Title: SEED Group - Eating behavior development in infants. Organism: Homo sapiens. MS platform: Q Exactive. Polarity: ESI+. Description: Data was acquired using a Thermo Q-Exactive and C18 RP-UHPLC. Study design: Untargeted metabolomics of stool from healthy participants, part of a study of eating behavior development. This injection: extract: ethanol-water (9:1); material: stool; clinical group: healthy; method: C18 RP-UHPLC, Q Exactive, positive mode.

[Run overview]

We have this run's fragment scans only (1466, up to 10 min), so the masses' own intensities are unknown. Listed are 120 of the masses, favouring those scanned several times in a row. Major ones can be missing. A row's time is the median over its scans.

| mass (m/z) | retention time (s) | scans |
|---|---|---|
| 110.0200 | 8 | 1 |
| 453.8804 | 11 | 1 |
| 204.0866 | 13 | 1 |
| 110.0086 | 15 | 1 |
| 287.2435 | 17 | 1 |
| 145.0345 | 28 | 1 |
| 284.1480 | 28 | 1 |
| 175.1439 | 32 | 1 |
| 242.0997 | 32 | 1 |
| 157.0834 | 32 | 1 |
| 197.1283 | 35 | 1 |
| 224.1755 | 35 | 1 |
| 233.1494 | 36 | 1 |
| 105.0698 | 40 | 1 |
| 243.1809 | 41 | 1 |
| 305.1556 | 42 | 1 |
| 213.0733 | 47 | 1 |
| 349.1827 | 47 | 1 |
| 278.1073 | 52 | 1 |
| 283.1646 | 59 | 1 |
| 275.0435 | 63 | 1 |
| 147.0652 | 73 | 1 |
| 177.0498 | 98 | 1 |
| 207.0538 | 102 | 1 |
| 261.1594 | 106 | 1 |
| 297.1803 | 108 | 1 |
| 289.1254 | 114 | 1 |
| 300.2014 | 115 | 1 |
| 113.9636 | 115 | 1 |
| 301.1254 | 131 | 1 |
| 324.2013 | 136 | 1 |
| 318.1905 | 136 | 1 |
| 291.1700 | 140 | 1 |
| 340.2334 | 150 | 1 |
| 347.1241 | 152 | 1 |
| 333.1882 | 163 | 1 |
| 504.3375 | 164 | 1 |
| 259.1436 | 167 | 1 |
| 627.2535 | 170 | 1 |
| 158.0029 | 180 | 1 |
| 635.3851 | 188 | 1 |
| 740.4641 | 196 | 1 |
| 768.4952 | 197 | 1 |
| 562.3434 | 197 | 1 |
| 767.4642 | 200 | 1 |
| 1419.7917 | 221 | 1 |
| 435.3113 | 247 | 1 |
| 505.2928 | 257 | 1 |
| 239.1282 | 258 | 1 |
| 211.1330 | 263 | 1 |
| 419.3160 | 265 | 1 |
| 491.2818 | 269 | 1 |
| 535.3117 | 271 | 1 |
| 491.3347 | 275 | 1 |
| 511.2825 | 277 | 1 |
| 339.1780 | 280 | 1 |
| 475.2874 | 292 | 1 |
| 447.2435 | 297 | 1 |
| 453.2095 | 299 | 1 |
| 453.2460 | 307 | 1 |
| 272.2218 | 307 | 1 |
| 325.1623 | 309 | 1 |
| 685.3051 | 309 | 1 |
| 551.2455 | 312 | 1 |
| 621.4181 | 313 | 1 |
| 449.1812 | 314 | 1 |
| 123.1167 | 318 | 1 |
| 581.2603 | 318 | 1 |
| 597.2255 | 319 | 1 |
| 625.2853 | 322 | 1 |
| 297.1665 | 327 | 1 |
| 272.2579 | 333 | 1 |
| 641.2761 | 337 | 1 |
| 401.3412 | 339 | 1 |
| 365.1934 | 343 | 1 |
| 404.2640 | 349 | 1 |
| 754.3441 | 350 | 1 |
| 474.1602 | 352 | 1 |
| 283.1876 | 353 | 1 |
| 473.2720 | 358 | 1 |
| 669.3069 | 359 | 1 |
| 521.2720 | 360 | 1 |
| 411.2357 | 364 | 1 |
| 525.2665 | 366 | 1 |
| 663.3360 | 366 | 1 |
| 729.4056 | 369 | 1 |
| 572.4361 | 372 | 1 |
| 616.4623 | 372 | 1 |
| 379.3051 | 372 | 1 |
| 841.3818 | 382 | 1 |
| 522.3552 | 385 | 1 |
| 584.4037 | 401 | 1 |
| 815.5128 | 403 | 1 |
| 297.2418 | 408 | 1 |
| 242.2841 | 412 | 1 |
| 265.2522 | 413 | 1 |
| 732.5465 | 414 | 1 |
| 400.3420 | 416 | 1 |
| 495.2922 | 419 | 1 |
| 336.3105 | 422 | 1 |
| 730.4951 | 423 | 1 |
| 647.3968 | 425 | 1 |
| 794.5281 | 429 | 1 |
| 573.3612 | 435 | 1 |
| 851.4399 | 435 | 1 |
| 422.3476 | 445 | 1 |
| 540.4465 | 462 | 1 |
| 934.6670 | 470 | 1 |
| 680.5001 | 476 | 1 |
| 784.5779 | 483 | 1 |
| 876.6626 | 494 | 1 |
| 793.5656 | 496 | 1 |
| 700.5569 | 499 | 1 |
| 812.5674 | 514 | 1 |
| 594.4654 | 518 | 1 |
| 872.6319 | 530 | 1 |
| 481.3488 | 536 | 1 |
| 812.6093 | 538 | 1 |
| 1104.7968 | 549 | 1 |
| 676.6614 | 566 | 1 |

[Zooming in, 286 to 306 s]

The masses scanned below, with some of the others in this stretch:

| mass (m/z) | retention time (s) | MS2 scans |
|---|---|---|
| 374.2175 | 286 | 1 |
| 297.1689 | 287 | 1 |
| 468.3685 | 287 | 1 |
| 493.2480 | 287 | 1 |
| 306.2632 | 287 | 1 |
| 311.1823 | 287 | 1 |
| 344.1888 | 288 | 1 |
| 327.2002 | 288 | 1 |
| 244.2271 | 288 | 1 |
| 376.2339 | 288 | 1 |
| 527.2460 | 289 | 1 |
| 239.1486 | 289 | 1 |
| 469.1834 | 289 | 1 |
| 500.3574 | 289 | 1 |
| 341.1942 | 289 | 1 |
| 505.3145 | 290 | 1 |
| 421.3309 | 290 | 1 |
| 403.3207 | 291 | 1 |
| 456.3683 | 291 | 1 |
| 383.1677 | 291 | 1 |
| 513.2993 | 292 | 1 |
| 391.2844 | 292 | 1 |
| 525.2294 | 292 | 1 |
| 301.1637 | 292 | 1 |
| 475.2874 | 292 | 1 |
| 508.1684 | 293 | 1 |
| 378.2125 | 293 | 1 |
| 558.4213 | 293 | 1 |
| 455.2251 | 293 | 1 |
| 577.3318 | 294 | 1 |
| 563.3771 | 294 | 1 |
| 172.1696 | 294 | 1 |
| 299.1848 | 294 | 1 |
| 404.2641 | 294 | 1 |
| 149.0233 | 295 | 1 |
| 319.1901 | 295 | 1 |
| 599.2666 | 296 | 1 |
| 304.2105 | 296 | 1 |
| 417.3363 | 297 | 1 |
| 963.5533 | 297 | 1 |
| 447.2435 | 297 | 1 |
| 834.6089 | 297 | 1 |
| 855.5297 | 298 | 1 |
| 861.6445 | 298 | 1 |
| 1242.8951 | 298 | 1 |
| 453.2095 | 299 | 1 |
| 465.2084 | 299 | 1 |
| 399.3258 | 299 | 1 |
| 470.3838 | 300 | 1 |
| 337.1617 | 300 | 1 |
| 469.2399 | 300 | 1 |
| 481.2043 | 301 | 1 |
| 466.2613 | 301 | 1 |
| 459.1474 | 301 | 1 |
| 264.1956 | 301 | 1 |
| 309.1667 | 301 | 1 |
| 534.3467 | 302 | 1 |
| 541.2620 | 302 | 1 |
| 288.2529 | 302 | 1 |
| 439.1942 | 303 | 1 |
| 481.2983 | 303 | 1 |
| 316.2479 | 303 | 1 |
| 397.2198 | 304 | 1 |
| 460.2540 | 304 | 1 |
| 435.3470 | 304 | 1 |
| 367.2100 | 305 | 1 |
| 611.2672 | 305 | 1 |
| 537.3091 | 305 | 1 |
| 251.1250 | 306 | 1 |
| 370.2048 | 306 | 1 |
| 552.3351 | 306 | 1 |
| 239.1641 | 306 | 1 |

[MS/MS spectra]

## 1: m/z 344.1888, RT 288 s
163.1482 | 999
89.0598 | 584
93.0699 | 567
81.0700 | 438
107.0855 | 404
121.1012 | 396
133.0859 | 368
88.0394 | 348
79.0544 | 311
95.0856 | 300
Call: Tentative composition C17H30NO4S+.
Fragment ions:
79.0544 = C6H7+
81.0700 = C6H9+
88.0394 = C3H6NO2+
93.0699 = C7H9+
95.0856 = C7H11+
107.0855 = C8H11+
121.1012 = C9H13+
163.1482 = C12H19+

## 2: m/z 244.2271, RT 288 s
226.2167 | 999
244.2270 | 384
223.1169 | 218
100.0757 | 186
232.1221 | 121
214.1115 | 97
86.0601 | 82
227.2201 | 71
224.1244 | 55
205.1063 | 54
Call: Composition C14H30NO2+; not identified further.
Fragment ions:
226.2167 = C14H28NO+
244.2270 = C14H30NO2+ precursor

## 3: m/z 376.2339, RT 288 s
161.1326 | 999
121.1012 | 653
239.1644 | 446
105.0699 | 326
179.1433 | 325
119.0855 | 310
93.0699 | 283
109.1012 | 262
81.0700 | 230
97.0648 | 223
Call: C18H34NO7+; most likely C18H30O7 as [M+NH4]+. No structure assigned.
Fragment ions:
81.0700 = C6H9+
93.0699 = C7H9+
97.0648 = C6H9O+
105.0699 = C8H9+
109.1012 = C8H13+
119.0855 = C9H11+
121.1012 = C9H13+
161.1326 = C12H17+
179.1433 = C12H19O+
239.1644 = C14H23O3+

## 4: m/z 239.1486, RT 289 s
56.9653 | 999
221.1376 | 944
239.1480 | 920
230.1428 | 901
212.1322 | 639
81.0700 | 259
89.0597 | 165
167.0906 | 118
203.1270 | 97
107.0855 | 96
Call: Tentative composition C10H23O6+. Much of the strong signal is not assigned to this ion.

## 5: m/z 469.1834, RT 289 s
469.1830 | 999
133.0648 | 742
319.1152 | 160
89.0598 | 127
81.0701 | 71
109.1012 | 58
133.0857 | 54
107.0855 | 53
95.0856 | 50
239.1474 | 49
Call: Tentative composition C24H30NaO8+.
Fragment ions:
81.0701 = C6H9+
89.0598 = C4H9O2+
95.0856 = C7H11+
107.0855 = C8H11+
109.1012 = C8H13+
133.0648 = C9H9O+
319.1152 = C15H20NaO6+
469.1830 = C24H30NaO8+ precursor

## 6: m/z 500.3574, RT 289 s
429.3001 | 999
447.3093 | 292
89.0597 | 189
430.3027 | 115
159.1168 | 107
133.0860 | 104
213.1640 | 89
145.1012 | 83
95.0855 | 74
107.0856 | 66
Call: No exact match. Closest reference: trihydroxycholestanoic acid, CC(CCCC(C)C1CCC2C3C(O)CC4CC(O)CCC4(C)C3CC(O)C12C)C(=O)O ([M+NH4]+ 468.3684), shifted by +31.9898 (+O2). Ion C27H50NO7+, neutral C27H46O7. The scaffold is a hypothesis.
Fragment ions:
95.0855 = C7H11+
107.0856 = C8H11+
145.1012 = C11H13+
159.1168 = C12H15+
213.1640 = C16H21+
429.3001 = C27H41O4+
447.3093 = C27H43O5+

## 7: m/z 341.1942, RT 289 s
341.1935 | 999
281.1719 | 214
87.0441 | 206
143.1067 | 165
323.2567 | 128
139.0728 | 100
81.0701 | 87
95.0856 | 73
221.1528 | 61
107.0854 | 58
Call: Low-mass fragments fit 143.1067 C8H15O2+, 107.0854 C8H11+, 95.0856 C7H11+, 87.0441 C4H7O2+, 81.0701 C6H9+. No formula scored well. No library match.

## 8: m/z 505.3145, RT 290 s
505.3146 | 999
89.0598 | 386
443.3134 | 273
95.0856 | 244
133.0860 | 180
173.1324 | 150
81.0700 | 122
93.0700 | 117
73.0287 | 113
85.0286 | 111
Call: Appears at about the same time as scan 6, and the two masses fit one molecule, C27H46O7, as [M+NH4]+ there and [M+Na]+ here. So this ion is probably C27H46NaO7+.
Fragment ions:
73.0287 = C3H5O2+
81.0700 = C6H9+
85.0286 = C4H5O2+
93.0700 = C7H9+
95.0856 = C7H11+
173.1324 = C13H17+
443.3134 = C26H44NaO4+
505.3146 = C27H46NaO7+ precursor

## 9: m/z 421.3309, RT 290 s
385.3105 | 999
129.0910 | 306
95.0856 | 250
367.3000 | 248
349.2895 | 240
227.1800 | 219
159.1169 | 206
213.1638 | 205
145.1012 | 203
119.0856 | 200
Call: Composition C26H45O4+; not identified further. Likely class: Steroids and steroid derivatives.
Fragment ions:
95.0856 = C7H11+
119.0856 = C9H11+
129.0910 = C7H13O2+
145.1012 = C11H13+
159.1169 = C12H15+
213.1638 = C16H21+
227.1800 = C17H23+
349.2895 = C26H37+
367.3000 = C26H39O+
385.3105 = C26H41O2+

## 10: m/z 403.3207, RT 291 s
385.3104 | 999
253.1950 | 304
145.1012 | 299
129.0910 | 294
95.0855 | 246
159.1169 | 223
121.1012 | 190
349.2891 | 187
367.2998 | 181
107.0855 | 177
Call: Composition C26H43O3+; not identified further. Likely class: Steroids and steroid derivatives.
Fragment ions:
95.0855 = C7H11+
107.0855 = C8H11+
121.1012 = C9H13+
129.0910 = C7H13O2+
145.1012 = C11H13+
159.1169 = C12H15+
349.2891 = C26H37+
367.2998 = C26H39O+
385.3104 = C26H41O2+

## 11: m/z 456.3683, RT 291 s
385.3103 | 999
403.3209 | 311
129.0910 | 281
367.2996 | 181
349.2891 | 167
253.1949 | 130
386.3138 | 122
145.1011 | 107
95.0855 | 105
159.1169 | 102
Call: Tentatively CC(O)C(O)CCC(C)C1CCC2C3C(O)CC4CC(O)CCC4(C)C3CC(O)C12C or a related isomer (C26H46O5, [M+NH4]+). Likely class: Steroids and steroid derivatives.
Fragment ions:
95.0855 = C7H11+
129.0910 = C7H13O2+
145.1011 = C11H13+
159.1169 = C12H15+
367.2996 = C26H39O+
385.3103 = C26H41O2+
403.3209 = C26H43O3+
Ranked candidates for C26H46O5 [M+NH4]+:
22% CC(O)C(O)CCC(C)C1CCC2C3C(O)CC4CC(O)CCC4(C)C3CC(O)C12C
13% CC(CCC(O)CCO)C1CCC2C3C(O)CC4CC(O)CCC4(C)C3CC(O)C12C
65% something else

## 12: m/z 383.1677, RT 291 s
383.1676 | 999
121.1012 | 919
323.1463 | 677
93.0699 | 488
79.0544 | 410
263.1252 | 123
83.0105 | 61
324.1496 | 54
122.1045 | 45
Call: C17H28NaO8+; most likely C17H28O8 as [M+Na]+. No structure assigned. Likely class: Carboxylic acids and derivatives.
Fragment ions:
79.0544 = C6H7+
83.0105 = C2H4NaO2+
93.0699 = C7H9+
121.1012 = C9H13+
263.1252 = C13H20NaO4+
323.1463 = C15H24NaO6+
383.1676 = C17H28NaO8+ precursor
Ranked candidates for C17H28O8 [M+Na]+:
6% 4,6,8-triacetyloxynonan-2-yl acetate, CC(=O)OC(C)CC(CC(CC(C)OC(C)=O)OC(C)=O)OC(C)=O
4% [(2R,3R,4R,5S)-3,4,5-triacetyloxynonan-2-yl] acetate, CCCCC(OC(C)=O)C(OC(C)=O)C(OC(C)=O)C(C)OC(C)=O
90% something else

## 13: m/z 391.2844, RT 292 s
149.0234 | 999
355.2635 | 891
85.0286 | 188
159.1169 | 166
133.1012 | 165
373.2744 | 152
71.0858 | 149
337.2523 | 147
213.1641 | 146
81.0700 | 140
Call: Composition C24H39O4+; not identified further. Likely class: Steroids and steroid derivatives.
Fragment ions:
71.0858 = C5H11+
81.0700 = C6H9+
85.0286 = C4H5O2+
149.0234 = C8H5O3+
159.1169 = C12H15+
213.1641 = C16H21+
337.2523 = C24H33O+
355.2635 = C24H35O2+
373.2744 = C24H37O3+

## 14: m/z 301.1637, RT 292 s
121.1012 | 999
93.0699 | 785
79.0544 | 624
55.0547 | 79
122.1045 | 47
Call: C15H25O6+; most likely C15H24O6 as [M+H]+. No structure assigned.
Fragment ions:
55.0547 = C4H7+
79.0544 = C6H7+
93.0699 = C7H9+
121.1012 = C9H13+

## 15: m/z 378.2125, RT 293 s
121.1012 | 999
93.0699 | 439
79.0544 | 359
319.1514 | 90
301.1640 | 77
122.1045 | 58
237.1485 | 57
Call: Elutes with scan 12, and together they fit one molecule, C17H28O8, as [M+Na]+ there and [M+NH4]+ here. The ion is then C17H32NO8+.
Fragment ions:
79.0544 = C6H7+
93.0699 = C7H9+
121.1012 = C9H13+
237.1485 = C14H21O3+
301.1640 = C15H25O6+
Ranked candidates for C17H28O8 [M+NH4]+:
21% 4,6,8-triacetyloxynonan-2-yl acetate, CC(=O)OC(C)CC(CC(CC(C)OC(C)=O)OC(C)=O)OC(C)=O
14% [5-acetyloxy-3,3-bis(2-acetyloxyethyl)pentyl] acetate, CC(=O)OCCC(CCOC(C)=O)(CCOC(C)=O)CCOC(C)=O
6% [(2R,3R,4R,5S)-3,4,5-triacetyloxynonan-2-yl] acetate, CCCCC(OC(C)=O)C(OC(C)=O)C(OC(C)=O)C(C)OC(C)=O
59% something else

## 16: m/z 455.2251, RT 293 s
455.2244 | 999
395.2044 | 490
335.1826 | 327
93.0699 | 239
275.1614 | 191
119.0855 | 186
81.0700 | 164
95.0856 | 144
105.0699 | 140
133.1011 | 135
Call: C21H36NaO9+; most likely C21H36O9 as [M+Na]+. No structure assigned. Likely class: Carboxylic acids and derivatives.
Fragment ions:
81.0700 = C6H9+
93.0699 = C7H9+
95.0856 = C7H11+
105.0699 = C8H9+
119.0855 = C9H11+
275.1614 = C15H24NaO3+
335.1826 = C17H28NaO5+
395.2044 = C19H32NaO7+
455.2244 = C21H36NaO9+ precursor

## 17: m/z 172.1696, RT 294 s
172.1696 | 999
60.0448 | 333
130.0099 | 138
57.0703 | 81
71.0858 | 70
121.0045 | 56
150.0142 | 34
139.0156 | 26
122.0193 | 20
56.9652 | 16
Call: C10H22NO+; most likely C10H21NO as [M+H]+. No structure assigned. Likely class: Carboxylic acids and derivatives.
Fragment ions:
57.0703 = C4H9+
60.0448 = C2H6NO+
71.0858 = C5H11+
172.1696 = C10H22NO+ precursor
Ranked candidates for C10H21NO [M+H]+:
18% N-octylacetamide, CCCCCCCCNC(C)=O
4% N-(6-methylheptyl)acetamide, CC(=O)NCCCCCC(C)C
3% CCC(C)CCCCNC(C)=O (in silico)
75% something else

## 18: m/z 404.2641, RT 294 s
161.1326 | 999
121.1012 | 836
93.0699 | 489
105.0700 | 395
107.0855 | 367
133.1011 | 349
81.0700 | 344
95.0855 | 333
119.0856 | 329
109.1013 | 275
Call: C20H38NO7+; most likely C20H34O7 as [M+NH4]+. No structure assigned.
Fragment ions:
81.0700 = C6H9+
93.0699 = C7H9+
95.0855 = C7H11+
105.0700 = C8H9+
107.0855 = C8H11+
109.1013 = C8H13+
119.0856 = C9H11+
121.1012 = C9H13+
161.1326 = C12H17+

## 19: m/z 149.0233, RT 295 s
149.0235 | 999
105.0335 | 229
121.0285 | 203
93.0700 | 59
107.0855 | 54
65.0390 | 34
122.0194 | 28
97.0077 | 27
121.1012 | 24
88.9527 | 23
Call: Composition C8H5O3+; not identified further.
Fragment ions:
65.0390 = C5H5+
105.0335 = C7H5O+
121.0285 = C7H5O2+
149.0235 = C8H5O3+ precursor

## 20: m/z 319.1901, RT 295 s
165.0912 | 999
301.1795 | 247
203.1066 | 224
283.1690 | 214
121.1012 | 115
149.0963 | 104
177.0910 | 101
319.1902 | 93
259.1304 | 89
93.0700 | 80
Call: Composition C19H27O4+; not identified further.
Fragment ions:
93.0700 = C7H9+
121.1012 = C9H13+
149.0963 = C10H13O+
165.0912 = C10H13O2+
177.0910 = C11H13O2+
203.1066 = C13H15O2+
283.1690 = C19H23O2+
301.1795 = C19H25O3+
319.1902 = C19H27O4+ precursor

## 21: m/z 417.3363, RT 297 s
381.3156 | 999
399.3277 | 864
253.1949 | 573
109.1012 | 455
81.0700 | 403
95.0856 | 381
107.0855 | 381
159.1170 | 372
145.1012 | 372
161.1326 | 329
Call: Composition C27H45O3+; not identified further. Likely class: Steroids and steroid derivatives.
Fragment ions:
81.0700 = C6H9+
95.0856 = C7H11+
107.0855 = C8H11+
109.1012 = C8H13+
145.1012 = C11H13+
159.1170 = C12H15+
161.1326 = C12H17+
381.3156 = C27H41O+
399.3277 = C27H43O2+

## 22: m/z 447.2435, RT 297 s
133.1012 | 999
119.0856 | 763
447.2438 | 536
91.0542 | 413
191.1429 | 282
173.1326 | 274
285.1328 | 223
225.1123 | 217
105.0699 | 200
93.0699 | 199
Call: Low-mass fragments fit 173.1326 C13H17+, 119.0856 C9H11+, 105.0699 C8H9+, 93.0699 C7H9+, 91.0542 C7H7+. Commonly read as 91.0542 (benzyl or tropylium), though other structures fit. Candidate ion formulas, none certain: C19H35N4O8+ 0.23. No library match.

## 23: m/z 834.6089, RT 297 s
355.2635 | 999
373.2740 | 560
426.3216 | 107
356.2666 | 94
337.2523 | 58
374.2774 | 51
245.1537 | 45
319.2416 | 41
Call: Composition C48H84NO10+; not identified further.
Fragment ions:
245.1537 = C16H21O2+
319.2416 = C24H31+
337.2523 = C24H33O+
355.2635 = C24H35O2+
373.2740 = C24H37O3+
426.3216 = C24H44NO5+

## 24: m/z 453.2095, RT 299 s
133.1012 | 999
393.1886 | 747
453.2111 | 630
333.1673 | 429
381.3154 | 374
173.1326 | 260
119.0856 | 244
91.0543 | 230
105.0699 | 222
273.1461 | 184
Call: C21H34NaO9+; most likely C21H34O9 as [M+Na]+. No structure assigned.
Fragment ions:
91.0543 = C7H7+
105.0699 = C8H9+
119.0856 = C9H11+
173.1326 = C13H17+
273.1461 = C15H22NaO3+
333.1673 = C17H26NaO5+
393.1886 = C19H30NaO7+
453.2111 = C21H34NaO9+ precursor

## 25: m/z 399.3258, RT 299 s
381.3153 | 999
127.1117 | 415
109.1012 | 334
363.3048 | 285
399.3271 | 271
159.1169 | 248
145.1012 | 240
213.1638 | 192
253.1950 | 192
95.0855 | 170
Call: Composition C27H43O2+; not identified further. Likely class: Steroids and steroid derivatives.
Fragment ions:
95.0855 = C7H11+
109.1012 = C8H13+
127.1117 = C8H15O+
145.1012 = C11H13+
159.1169 = C12H15+
213.1638 = C16H21+
253.1950 = C19H25+
363.3048 = C27H39+
381.3153 = C27H41O+
399.3271 = C27H43O2+ precursor

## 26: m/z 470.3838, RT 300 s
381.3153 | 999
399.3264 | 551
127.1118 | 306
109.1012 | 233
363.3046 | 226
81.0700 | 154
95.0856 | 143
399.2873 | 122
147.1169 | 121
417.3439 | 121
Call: C27H52NO5+; most likely C27H48O5 as [M+NH4]+. No structure assigned. Likely class: Steroids and steroid derivatives.
Fragment ions:
81.0700 = C6H9+
95.0856 = C7H11+
109.1012 = C8H13+
127.1118 = C8H15O+
147.1169 = C11H15+
381.3153 = C27H41O+
399.3264 = C27H43O2+
Ranked candidates for C27H48O5 [M+NH4]+:
14% 5beta-Bufol, CC(CCCC(C)(O)CO)C1CCC2C3C(O)CC4CC(O)CCC4(C)C3CC(O)C12C
8% 5b-Cholestane-3a,7a,12a,24,25-pentol, CC(CCC(O)C(C)(C)O)C1CCC2C3C(O)CC4CC(O)CCC4(C)C3CC(O)C12C
5% 5b-Cholestane-3a,7a,12a,23R,25-pentol, CC(CC(O)CC(C)(C)O)C1CCC2C3C(O)CC4CC(O)CCC4(C)C3CC(O)C12C
4% 5beta-cholestane-3alpha,7alpha,12alpha,24,26-pentol, CC(CO)C(O)CCC(C)C1CCC2C3C(O)CC4CC(O)CCC4(C)C3CC(O)C12C
69% something else

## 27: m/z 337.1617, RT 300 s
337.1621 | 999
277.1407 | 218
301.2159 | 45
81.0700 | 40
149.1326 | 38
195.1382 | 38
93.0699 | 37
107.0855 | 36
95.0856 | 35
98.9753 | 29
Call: C16H26NaO6+; most likely C16H26O6 as [M+Na]+. No structure assigned.
Fragment ions:
81.0700 = C6H9+
93.0699 = C7H9+
95.0856 = C7H11+
107.0855 = C8H11+
149.1326 = C11H17+
195.1382 = C12H19O2+
277.1407 = C14H22NaO4+
337.1621 = C16H26NaO6+ precursor

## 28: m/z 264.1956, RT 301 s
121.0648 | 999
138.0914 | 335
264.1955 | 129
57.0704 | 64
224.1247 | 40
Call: [M+H]+ of C16H25NO2; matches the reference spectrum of CCCCCCCC(=O)NCCc1ccc(O)cc1.
Fragment ions:
57.0704 = C4H9+ (piece *CCCC)
121.0648 = C8H9O+
138.0914 = C8H12NO+
264.1955 = C16H26NO2+ precursor

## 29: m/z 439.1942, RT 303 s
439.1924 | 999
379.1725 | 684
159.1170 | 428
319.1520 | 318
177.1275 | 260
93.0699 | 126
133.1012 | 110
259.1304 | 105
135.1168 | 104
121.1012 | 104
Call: C20H32NaO9+; most likely C20H32O9 as [M+Na]+. No structure assigned. Likely class: Carboxylic acids and derivatives.
Fragment ions:
93.0699 = C7H9+
121.1012 = C9H13+
135.1168 = C10H15+
159.1170 = C12H15+
177.1275 = C12H17O+
259.1304 = C14H20NaO3+
319.1520 = C16H24NaO5+
379.1725 = C18H28NaO7+
439.1924 = C20H32NaO9+ precursor

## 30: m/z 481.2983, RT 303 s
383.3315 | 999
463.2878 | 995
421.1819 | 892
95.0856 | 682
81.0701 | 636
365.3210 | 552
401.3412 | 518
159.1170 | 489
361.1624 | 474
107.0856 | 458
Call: C27H45O5S+; most likely C27H48O7S as [M+H-2H2O]+. No structure assigned. Likely class: Steroids and steroid derivatives.
Fragment ions:
81.0701 = C6H9+
95.0856 = C7H11+
107.0856 = C8H11+
159.1170 = C12H15+
383.3315 = C27H43O+
401.3412 = C27H45O2+
463.2878 = C27H43O4S+
Ranked candidates for C27H48O7S [M+H-2H2O]+:
10% CC(CCCC(C)C1CCC2C3C(O)CC4CC(O)CCC4(C)C3CC(O)C12C)COS(=O)(=O)O (in silico)
90% something else

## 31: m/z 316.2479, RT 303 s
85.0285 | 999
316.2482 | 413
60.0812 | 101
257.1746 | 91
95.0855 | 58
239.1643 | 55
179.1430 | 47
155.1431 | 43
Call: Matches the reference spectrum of CAR 10:0: C17H33NO4, ion [M+H]+. The spectrum gives chain length, not branching or attachment site. Belongs to acylcarnitine.
Fragment ions:
60.0812 = C3H10N+
85.0285 = C4H5O2+
95.0855 = C7H11+
155.1431 = C10H19O+
257.1746 = C14H25O4+
316.2482 = C17H34NO4+ precursor

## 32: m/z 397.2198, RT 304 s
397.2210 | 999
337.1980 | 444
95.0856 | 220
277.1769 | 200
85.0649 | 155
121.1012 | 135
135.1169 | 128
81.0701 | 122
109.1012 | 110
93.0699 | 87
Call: C19H34NaO7+; most likely C19H34O7 as [M+Na]+. No structure assigned.
Fragment ions:
81.0701 = C6H9+
85.0649 = C5H9O+
93.0699 = C7H9+
95.0856 = C7H11+
109.1012 = C8H13+
121.1012 = C9H13+
135.1169 = C10H15+
277.1769 = C15H26NaO3+
337.1980 = C17H30NaO5+
397.2210 = C19H34NaO7+ precursor

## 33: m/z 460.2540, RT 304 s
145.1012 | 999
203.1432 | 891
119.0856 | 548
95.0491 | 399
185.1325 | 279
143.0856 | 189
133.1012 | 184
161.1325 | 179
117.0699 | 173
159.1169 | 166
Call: C22H38NO9+; most likely C22H34O9 as [M+NH4]+. No structure assigned.
Fragment ions:
95.0491 = C6H7O+
117.0699 = C9H9+
119.0856 = C9H11+
143.0856 = C11H11+
145.1012 = C11H13+
159.1169 = C12H15+
161.1325 = C12H17+
185.1325 = C14H17+
203.1432 = C14H19O+

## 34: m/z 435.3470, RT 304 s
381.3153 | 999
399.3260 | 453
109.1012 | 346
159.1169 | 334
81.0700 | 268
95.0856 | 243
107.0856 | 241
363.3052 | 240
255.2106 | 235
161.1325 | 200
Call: Elutes with scan 26, and the two masses fit one molecule, C27H48O5, as [M+NH4]+ there and [M+H-H2O]+ here. The ion is then C27H47O4+.
Fragment ions:
81.0700 = C6H9+
95.0856 = C7H11+
107.0856 = C8H11+
109.1012 = C8H13+
159.1169 = C12H15+
161.1325 = C12H17+
363.3052 = C27H39+
381.3153 = C27H41O+
399.3260 = C27H43O2+

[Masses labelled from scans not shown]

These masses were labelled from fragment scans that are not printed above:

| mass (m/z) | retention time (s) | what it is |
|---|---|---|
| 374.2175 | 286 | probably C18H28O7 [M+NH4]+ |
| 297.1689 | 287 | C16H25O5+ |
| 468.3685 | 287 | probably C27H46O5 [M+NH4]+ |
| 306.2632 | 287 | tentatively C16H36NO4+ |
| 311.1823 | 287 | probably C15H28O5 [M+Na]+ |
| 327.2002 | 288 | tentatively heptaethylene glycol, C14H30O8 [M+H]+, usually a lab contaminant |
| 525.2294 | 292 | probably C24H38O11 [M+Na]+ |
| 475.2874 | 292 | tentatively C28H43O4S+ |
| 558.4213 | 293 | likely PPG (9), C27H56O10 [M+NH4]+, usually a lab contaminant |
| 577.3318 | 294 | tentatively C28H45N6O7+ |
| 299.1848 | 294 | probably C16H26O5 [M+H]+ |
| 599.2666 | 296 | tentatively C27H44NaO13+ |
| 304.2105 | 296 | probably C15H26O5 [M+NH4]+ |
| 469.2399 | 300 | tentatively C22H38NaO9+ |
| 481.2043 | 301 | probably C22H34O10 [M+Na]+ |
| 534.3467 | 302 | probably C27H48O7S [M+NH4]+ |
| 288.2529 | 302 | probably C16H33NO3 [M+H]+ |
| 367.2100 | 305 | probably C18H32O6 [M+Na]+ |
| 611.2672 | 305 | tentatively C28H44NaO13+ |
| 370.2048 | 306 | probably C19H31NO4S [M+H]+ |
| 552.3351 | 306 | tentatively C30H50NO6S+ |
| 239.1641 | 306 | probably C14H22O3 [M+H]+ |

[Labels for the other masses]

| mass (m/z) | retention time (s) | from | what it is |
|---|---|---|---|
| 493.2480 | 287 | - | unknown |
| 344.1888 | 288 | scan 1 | tentatively C17H30NO4S+ |
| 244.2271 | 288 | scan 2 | C14H30NO2+ |
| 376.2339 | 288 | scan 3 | probably C18H30O7 [M+NH4]+ |
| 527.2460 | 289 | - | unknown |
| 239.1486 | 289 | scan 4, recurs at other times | tentatively C10H23O6+ (the spectrum may be mixed) (perhaps background, or a peak's tail) |
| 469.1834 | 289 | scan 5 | tentatively C24H30NaO8+ |
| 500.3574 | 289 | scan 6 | probably C27H46O7 [M+NH4]+ |
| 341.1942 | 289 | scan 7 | unknown |
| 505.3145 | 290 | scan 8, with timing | probably [M+Na]+ of the molecule that gives 500.3574 (C27H46O7) |
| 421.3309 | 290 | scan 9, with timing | probably [M+H-H2O]+ of the molecule that gives 456.3683 (C26H46O5) |
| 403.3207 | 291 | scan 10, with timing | probably [M+H-2H2O]+ of the molecule that gives 456.3683 (C26H46O5) |
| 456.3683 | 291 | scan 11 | tentatively CC(O)C(O)CCC(C)C1CCC2C3C(O)CC4CC(O)CCC4(C)C3CC(O)C12C or an isomer, C26H46O5 [M+NH4]+ |
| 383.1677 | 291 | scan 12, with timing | probably [M+Na]+ of the molecule that gives 378.2125 (C17H28O8) |
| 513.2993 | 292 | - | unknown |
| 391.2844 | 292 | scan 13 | C24H39O4+ |
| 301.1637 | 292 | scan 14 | probably C15H24O6 [M+H]+ |
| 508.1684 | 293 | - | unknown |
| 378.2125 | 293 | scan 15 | probably C17H28O8 [M+NH4]+ |
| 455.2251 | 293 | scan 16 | probably C21H36O9 [M+Na]+ |
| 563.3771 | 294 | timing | probably [M+Na]+ of the molecule that gives 558.4213 (likely PPG (9)), usually a lab contaminant |
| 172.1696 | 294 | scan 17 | probably C10H21NO [M+H]+ |
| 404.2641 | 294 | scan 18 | probably C20H34O7 [M+NH4]+ |
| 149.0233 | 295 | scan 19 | C8H5O3+ |
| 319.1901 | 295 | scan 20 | C19H27O4+ |
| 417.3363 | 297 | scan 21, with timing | probably [M+H-2H2O]+ of the molecule that gives 470.3838 (C27H48O5) |
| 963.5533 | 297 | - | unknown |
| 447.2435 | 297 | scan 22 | unknown |
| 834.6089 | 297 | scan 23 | C48H84NO10+ |
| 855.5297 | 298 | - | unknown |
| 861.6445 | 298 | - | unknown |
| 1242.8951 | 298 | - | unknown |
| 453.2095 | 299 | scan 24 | probably C21H34O9 [M+Na]+ |
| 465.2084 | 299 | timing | probably [M+Na]+ of the molecule that gives 460.2540 (C22H34O9) |
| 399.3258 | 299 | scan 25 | C27H43O2+ |
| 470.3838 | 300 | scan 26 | probably C27H48O5 [M+NH4]+ |
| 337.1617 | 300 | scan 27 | probably C16H26O6 [M+Na]+ |
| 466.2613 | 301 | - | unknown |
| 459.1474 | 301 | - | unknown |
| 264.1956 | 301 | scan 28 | putatively CCCCCCCC(=O)NCCc1ccc(O)cc1, C16H25NO2 [M+H]+ |
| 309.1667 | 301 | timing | probably [M+Na]+ of the molecule that gives 304.2105 (C15H26O5) |
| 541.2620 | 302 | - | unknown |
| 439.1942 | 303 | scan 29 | probably C20H32O9 [M+Na]+ |
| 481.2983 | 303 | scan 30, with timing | probably [M+H-2H2O]+ of the molecule that gives 534.3467 (C27H48O7S) |
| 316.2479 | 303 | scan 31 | putatively CAR 10:0, C17H33NO4 [M+H]+ |
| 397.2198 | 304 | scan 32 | probably C19H34O7 [M+Na]+ |
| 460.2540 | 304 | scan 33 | probably C22H34O9 [M+NH4]+ |
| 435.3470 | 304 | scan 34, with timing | probably [M+H-H2O]+ of the molecule that gives 470.3838 (C27H48O5) |
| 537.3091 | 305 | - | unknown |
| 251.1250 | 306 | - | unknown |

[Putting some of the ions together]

- At 289 s, 2 masses probably come from one molecule, C27H46O7: 500.3574 [M+NH4]+ and 505.3145 [M+Na]+.
- At 291 s, 3 masses probably come from one molecule, tentatively CC(O)C(O)CCC(C)C1CCC2C3C(O)CC4CC(O)CCC4(C)C3CC(O)C12C or an isomer (C26H46O5): 456.3683 [M+NH4]+, 421.3309 [M+H-H2O]+ and 403.3207 [M+H-2H2O]+.
- At 293 s, 2 masses probably come from one molecule, C17H28O8: 378.2125 [M+NH4]+ and 383.1677 [M+Na]+.
- At 293 s, 2 masses probably come from one molecule, likely PPG (9) (C27H56O10), usually a lab contaminant: 558.4213 [M+NH4]+ and 563.3771 [M+Na]+.
- At 296 s, 2 masses probably come from one molecule, C15H26O5: 304.2105 [M+NH4]+ and 309.1667 [M+Na]+.
- At 300 s, 3 masses probably come from one molecule, C27H48O5: 470.3838 [M+NH4]+, 435.3470 [M+H-H2O]+ and 417.3363 [M+H-2H2O]+.
- At 302 s, 2 masses probably come from one molecule, C27H48O7S: 534.3467 [M+NH4]+ and 481.2983 [M+H-2H2O]+.
- At 304 s, 2 masses probably come from one molecule, C22H34O9: 460.2540 [M+NH4]+ and 465.2084 [M+Na]+.